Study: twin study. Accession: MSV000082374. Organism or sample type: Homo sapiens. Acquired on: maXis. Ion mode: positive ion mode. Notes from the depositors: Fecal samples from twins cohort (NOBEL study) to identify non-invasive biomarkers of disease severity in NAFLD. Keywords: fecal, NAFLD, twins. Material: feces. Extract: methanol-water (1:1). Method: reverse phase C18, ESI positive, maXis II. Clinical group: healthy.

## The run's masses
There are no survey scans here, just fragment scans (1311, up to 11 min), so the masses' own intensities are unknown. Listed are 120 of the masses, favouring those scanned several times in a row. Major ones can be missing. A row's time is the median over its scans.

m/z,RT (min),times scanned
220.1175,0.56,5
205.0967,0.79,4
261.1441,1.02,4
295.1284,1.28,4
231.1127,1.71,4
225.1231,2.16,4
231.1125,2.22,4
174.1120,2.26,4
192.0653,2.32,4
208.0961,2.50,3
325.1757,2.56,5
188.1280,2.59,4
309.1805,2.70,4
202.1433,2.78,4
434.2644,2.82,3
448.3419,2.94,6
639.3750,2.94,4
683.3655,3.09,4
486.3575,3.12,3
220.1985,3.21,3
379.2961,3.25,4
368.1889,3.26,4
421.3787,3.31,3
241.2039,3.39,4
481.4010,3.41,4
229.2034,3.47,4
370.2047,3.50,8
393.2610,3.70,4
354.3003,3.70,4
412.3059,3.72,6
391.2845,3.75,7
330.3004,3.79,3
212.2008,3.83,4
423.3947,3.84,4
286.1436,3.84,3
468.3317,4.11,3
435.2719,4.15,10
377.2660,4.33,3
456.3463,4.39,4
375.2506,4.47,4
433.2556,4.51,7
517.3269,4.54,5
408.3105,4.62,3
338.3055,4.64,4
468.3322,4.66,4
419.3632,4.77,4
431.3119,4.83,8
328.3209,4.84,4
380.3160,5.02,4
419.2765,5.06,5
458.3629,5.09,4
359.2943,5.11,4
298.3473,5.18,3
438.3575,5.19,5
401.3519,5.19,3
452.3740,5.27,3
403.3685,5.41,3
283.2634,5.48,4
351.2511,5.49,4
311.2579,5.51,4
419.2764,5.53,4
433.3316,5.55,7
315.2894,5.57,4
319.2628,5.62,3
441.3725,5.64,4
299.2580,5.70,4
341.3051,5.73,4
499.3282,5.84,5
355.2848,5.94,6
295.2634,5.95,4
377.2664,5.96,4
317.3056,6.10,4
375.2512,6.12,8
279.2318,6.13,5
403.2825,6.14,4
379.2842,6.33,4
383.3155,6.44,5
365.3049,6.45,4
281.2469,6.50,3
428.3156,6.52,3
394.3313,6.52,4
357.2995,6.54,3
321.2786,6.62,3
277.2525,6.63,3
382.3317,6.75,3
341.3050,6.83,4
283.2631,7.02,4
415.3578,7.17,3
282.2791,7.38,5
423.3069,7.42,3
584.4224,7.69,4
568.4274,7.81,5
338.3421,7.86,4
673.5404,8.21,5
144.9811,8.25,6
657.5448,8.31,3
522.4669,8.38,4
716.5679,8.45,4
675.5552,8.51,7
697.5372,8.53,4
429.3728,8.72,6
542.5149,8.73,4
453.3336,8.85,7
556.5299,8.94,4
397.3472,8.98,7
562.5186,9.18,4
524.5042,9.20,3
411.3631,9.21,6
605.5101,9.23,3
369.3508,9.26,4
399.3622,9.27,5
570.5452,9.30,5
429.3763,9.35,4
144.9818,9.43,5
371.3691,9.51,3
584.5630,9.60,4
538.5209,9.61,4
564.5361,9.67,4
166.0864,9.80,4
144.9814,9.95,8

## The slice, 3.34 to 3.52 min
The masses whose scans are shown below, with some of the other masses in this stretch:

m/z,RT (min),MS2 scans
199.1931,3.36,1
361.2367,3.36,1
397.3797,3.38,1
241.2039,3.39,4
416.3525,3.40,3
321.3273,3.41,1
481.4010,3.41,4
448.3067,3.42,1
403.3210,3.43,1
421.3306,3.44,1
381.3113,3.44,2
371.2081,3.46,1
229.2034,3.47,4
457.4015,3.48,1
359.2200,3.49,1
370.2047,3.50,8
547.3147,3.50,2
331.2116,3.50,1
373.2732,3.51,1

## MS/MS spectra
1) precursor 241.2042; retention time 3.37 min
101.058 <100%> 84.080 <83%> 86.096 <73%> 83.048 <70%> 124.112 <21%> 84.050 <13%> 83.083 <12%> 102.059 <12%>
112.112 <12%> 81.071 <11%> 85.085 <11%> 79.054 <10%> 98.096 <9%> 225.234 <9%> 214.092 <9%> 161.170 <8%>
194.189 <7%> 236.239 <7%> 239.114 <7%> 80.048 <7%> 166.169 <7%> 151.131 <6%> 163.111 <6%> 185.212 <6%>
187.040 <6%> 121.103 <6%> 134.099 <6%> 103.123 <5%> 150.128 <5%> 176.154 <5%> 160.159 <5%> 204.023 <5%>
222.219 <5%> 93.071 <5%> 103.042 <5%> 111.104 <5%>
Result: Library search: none. Formula: undetermined. Small ions: 112.112 C7H14N+, 103.123 C5H15N2+.

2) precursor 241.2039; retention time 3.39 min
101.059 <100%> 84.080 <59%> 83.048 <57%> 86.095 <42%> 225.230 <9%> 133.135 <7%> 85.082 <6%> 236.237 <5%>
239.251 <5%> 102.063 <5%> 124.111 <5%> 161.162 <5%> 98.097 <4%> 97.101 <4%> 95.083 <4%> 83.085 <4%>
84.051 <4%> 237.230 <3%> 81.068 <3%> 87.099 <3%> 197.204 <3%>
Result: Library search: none. Ranked ion formulas (unconfirmed): C12H25N4O+ 0.11.

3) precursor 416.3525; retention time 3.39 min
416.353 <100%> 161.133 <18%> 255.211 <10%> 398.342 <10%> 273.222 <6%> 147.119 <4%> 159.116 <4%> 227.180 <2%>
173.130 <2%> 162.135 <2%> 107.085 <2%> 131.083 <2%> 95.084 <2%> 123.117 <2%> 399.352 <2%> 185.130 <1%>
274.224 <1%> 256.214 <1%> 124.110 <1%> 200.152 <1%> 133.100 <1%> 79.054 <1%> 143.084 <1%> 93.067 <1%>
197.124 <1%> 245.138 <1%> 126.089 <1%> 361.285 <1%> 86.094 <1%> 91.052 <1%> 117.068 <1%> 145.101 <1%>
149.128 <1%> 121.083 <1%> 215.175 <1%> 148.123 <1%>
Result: [M+H]+ of C27H45NO2, probably Tomatidine, CC1CCC2(NC1)OC1CC3C4CCC5CC(O)CCC5(C)C4CCC3(C)C1C2C. (p = 0.78). Likely class: Steroids and steroid derivatives.
Possible structures for C27H45NO2 [M+H]+ (probability):
  0.78 Tomatidine, CC1CCC2(NC1)OC1CC3C4CCC5CC(O)CCC5(C)C4CCC3(C)C1C2C
  0.22 other
Peak assignments:
  416.353 C27H46NO2+ precursor
  398.342 C27H44NO+ (loss of H2O)
  273.222 C19H29O+
  255.211 C19H27+
  161.133 C12H17+
  159.116 C12H15+
  145.101 C11H13+
  143.084 C11H11+
  133.100 C10H13+
  123.117 C9H15+
  107.085 C8H11+
  79.054 C6H7+

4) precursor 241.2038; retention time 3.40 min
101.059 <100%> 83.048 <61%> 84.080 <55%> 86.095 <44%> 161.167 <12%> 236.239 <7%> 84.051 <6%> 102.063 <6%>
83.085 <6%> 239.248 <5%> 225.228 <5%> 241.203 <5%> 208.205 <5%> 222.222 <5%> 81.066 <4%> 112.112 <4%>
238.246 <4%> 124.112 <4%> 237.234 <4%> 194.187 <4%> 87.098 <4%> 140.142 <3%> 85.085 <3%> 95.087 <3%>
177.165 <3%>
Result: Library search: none. Ranked ion formulas (unconfirmed): C12H25N4O+ 0.11.

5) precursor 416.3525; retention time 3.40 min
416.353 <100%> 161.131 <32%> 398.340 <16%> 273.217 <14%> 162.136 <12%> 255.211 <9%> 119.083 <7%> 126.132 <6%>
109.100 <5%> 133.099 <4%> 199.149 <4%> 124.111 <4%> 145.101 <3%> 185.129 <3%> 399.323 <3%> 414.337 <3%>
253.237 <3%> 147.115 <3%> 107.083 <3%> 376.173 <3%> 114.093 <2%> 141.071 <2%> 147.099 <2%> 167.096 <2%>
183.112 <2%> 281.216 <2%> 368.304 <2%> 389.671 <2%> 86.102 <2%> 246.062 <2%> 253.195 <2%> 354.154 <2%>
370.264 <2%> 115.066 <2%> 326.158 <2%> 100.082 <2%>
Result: [M+H]+ of C27H45NO2; best candidate, uncertain: Tomatidine, CC1CCC2(NC1)OC1CC3C4CCC5CC(O)CCC5(C)C4CCC3(C)C1C2C. (p = 0.56). Likely class: Steroids and steroid derivatives.
Possible structures for C27H45NO2 [M+H]+ (probability):
  0.56 Tomatidine, CC1CCC2(NC1)OC1CC3C4CCC5CC(O)CCC5(C)C4CCC3(C)C1C2C
  0.03 C=C(CN)CCC1OC2CC3C4CCC5CC(O)CCC5(C)C4CCC3(C)C2C1C
  0.41 other
Peak assignments:
  416.353 C27H46NO2+ precursor
  399.323 C27H43O2+ (loss of NH3)
  398.340 C27H44NO+ (loss of H2O)
  255.211 C19H27+
  161.131 C12H17+
  145.101 C11H13+
  124.111 C8H14N+
  109.100 C8H13+

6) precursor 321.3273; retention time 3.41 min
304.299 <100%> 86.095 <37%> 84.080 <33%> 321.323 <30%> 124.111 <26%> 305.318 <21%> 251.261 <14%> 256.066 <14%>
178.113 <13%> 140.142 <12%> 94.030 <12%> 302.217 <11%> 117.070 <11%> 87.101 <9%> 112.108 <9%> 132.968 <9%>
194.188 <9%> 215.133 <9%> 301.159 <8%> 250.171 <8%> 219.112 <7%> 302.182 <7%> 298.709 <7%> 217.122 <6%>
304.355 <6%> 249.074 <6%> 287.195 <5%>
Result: Best ion formula, uncertain: C21H41N2+. (p = 0.80).
Peak assignments:
  321.323 C21H41N2+ precursor
  304.299 C21H38N+ (loss of NH3)
  194.188 C13H24N+
  140.142 C9H18N+
  124.111 C8H14N+
  117.070 C9H9+
  86.095 C5H12N+
  84.080 C5H10N+

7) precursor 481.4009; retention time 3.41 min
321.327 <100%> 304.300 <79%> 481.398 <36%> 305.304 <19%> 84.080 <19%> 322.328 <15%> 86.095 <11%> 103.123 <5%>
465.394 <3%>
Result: The ion is C28H53N2O4+. (p = 0.96).
Peak assignments:
  481.398 C28H53N2O4+ precursor
  321.327 C21H41N2+
  304.300 C21H38N+
  103.123 C5H15N2+
  86.095 C5H12N+
  84.080 C5H10N+

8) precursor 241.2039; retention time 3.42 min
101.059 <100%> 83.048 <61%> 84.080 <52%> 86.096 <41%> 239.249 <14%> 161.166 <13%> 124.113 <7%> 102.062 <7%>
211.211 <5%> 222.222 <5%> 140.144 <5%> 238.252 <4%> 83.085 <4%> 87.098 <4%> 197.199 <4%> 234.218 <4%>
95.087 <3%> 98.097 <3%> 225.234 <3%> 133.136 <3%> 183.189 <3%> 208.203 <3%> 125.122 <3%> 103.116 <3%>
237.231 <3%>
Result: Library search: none. Formula: undetermined. Small ions: 124.113 C8H14N+, 86.096 C5H12N+. Possible markers: 86.096 (leucine or isoleucine immonium).

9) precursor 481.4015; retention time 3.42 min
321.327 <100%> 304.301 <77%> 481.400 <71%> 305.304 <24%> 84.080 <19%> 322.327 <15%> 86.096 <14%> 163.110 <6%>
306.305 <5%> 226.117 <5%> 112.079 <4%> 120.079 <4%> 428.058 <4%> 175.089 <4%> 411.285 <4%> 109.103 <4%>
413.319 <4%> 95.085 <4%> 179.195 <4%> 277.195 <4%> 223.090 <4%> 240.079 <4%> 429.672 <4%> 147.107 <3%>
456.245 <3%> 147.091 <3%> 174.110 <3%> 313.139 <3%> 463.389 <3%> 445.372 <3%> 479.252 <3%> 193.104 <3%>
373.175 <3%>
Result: The ion is C28H53N2O4+. A better scan would help confirm this. (p = 0.94).
Peak assignments:
  481.400 C28H53N2O4+ precursor
  321.327 C21H41N2+
  86.096 C5H12N+
  84.080 C5H10N+

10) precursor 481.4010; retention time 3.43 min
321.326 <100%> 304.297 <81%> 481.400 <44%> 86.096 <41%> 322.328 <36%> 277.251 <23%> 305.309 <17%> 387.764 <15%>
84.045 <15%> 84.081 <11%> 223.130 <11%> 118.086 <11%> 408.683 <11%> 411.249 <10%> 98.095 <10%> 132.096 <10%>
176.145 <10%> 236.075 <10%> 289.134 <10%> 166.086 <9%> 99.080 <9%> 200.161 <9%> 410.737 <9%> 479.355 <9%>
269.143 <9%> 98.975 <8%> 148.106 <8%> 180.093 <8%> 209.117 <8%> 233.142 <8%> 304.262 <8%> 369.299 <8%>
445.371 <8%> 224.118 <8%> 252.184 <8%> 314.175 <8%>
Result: The ion is C28H53N2O4+. A better scan would help confirm this. (p = 0.94).
Peak assignments:
  481.400 C28H53N2O4+ precursor
  369.299 C22H41O4+
  321.326 C21H41N2+
  304.297 C21H38N+
  304.262 C20H34NO+
  277.251 C19H33O+
  209.117 C12H17O3+
  166.086 C9H12NO2+
  118.086 C5H12NO2+
  99.080 C6H11O+
  98.095 C6H12N+
  86.096 C5H12N+
  84.081 C5H10N+

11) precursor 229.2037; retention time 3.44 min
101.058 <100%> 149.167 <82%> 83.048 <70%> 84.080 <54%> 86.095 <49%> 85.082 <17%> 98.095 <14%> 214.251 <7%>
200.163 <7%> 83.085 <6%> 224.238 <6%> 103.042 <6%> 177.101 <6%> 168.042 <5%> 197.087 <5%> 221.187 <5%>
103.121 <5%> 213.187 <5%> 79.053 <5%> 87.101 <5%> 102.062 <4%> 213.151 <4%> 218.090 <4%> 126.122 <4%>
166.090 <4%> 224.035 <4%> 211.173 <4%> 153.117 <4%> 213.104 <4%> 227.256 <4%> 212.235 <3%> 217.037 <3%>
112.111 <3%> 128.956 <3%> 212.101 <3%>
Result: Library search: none. Formula: undetermined.

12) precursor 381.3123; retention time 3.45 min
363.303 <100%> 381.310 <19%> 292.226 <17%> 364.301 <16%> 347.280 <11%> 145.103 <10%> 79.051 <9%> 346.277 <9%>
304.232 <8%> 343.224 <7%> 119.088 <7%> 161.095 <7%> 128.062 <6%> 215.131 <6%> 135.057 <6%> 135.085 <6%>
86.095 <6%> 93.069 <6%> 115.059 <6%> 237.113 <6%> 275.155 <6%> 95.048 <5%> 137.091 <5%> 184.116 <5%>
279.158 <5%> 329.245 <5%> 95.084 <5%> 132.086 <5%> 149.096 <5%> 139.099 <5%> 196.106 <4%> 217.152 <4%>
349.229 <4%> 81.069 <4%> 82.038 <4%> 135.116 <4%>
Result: Best ion formula, uncertain: C22H41N2O3+. A better scan would help confirm this.

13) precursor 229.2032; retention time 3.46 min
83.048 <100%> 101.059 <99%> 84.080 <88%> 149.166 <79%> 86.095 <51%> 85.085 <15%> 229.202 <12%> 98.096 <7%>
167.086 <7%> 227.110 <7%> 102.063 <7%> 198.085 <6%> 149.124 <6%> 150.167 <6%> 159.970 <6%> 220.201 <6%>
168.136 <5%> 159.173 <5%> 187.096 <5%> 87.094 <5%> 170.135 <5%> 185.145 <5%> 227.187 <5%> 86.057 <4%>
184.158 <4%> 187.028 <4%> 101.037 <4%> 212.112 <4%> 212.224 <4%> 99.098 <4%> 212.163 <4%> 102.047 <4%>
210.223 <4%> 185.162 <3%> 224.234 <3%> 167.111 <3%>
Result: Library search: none. Formula: undetermined. Small ions: 159.173 C10H23O+, 98.096 C6H12N+, 86.095 C5H12N+, 84.080 C5H10N+. Possible markers: 86.095 (leucine or isoleucine immonium), 84.080 (lysine or pipecolate immonium).

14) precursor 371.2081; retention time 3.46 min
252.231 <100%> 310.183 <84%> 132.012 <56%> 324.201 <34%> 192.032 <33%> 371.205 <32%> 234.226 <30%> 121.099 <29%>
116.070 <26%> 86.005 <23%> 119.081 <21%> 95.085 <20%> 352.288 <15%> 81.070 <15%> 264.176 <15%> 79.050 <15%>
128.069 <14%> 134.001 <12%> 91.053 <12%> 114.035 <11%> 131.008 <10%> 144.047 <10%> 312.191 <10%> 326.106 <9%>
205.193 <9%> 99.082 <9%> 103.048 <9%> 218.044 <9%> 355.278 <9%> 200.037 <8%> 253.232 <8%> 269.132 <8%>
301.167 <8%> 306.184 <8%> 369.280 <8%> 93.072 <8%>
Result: Best ion formula, uncertain: C19H32NO4S+. What was isolated is the M+1 isotope of that ion. (p = 0.76)

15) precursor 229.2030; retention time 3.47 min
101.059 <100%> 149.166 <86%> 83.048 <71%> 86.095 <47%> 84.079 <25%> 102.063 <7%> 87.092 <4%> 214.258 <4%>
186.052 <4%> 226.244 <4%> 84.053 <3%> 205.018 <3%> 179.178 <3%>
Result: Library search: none. Formula: undetermined. Small ions: 86.095 C5H12N+. Possible markers: 86.095 (leucine or isoleucine immonium).

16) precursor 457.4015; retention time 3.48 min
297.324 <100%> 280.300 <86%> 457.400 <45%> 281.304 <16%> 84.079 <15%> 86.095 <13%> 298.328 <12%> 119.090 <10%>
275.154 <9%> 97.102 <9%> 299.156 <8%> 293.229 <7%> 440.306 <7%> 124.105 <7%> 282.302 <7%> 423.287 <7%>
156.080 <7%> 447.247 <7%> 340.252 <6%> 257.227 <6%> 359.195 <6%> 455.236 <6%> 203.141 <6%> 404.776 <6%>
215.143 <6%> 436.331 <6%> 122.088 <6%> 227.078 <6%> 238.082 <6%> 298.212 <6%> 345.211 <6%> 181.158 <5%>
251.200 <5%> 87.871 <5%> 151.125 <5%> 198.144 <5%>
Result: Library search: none. Ranked ion formulas (unconfirmed): C26H53N2O4+ 0.12. Small ions: 156.080 C11H10N+.

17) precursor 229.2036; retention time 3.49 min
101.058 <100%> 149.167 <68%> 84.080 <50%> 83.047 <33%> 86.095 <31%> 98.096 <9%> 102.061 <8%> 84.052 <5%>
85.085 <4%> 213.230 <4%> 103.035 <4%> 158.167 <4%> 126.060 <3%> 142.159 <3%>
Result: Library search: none. Formula: undetermined. Small ions: 98.096 C6H12N+.

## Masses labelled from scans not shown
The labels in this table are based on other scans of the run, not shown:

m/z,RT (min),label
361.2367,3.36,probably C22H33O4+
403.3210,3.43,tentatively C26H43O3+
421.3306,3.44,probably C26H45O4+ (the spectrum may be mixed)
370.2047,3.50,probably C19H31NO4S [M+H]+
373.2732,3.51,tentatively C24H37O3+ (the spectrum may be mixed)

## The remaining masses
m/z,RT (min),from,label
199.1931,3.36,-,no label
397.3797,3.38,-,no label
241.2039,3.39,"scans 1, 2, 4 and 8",no label
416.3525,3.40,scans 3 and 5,"likely Tomatidine, C27H45NO2 [M+H]+"
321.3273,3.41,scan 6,tentatively C21H41N2+
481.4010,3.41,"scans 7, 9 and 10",C28H53N2O4+
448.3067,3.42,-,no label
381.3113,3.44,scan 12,tentatively C22H41N2O3+
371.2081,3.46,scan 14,perhaps an isotope peak of C19H32NO4S+
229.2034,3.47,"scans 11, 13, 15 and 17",no label
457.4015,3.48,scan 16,no label
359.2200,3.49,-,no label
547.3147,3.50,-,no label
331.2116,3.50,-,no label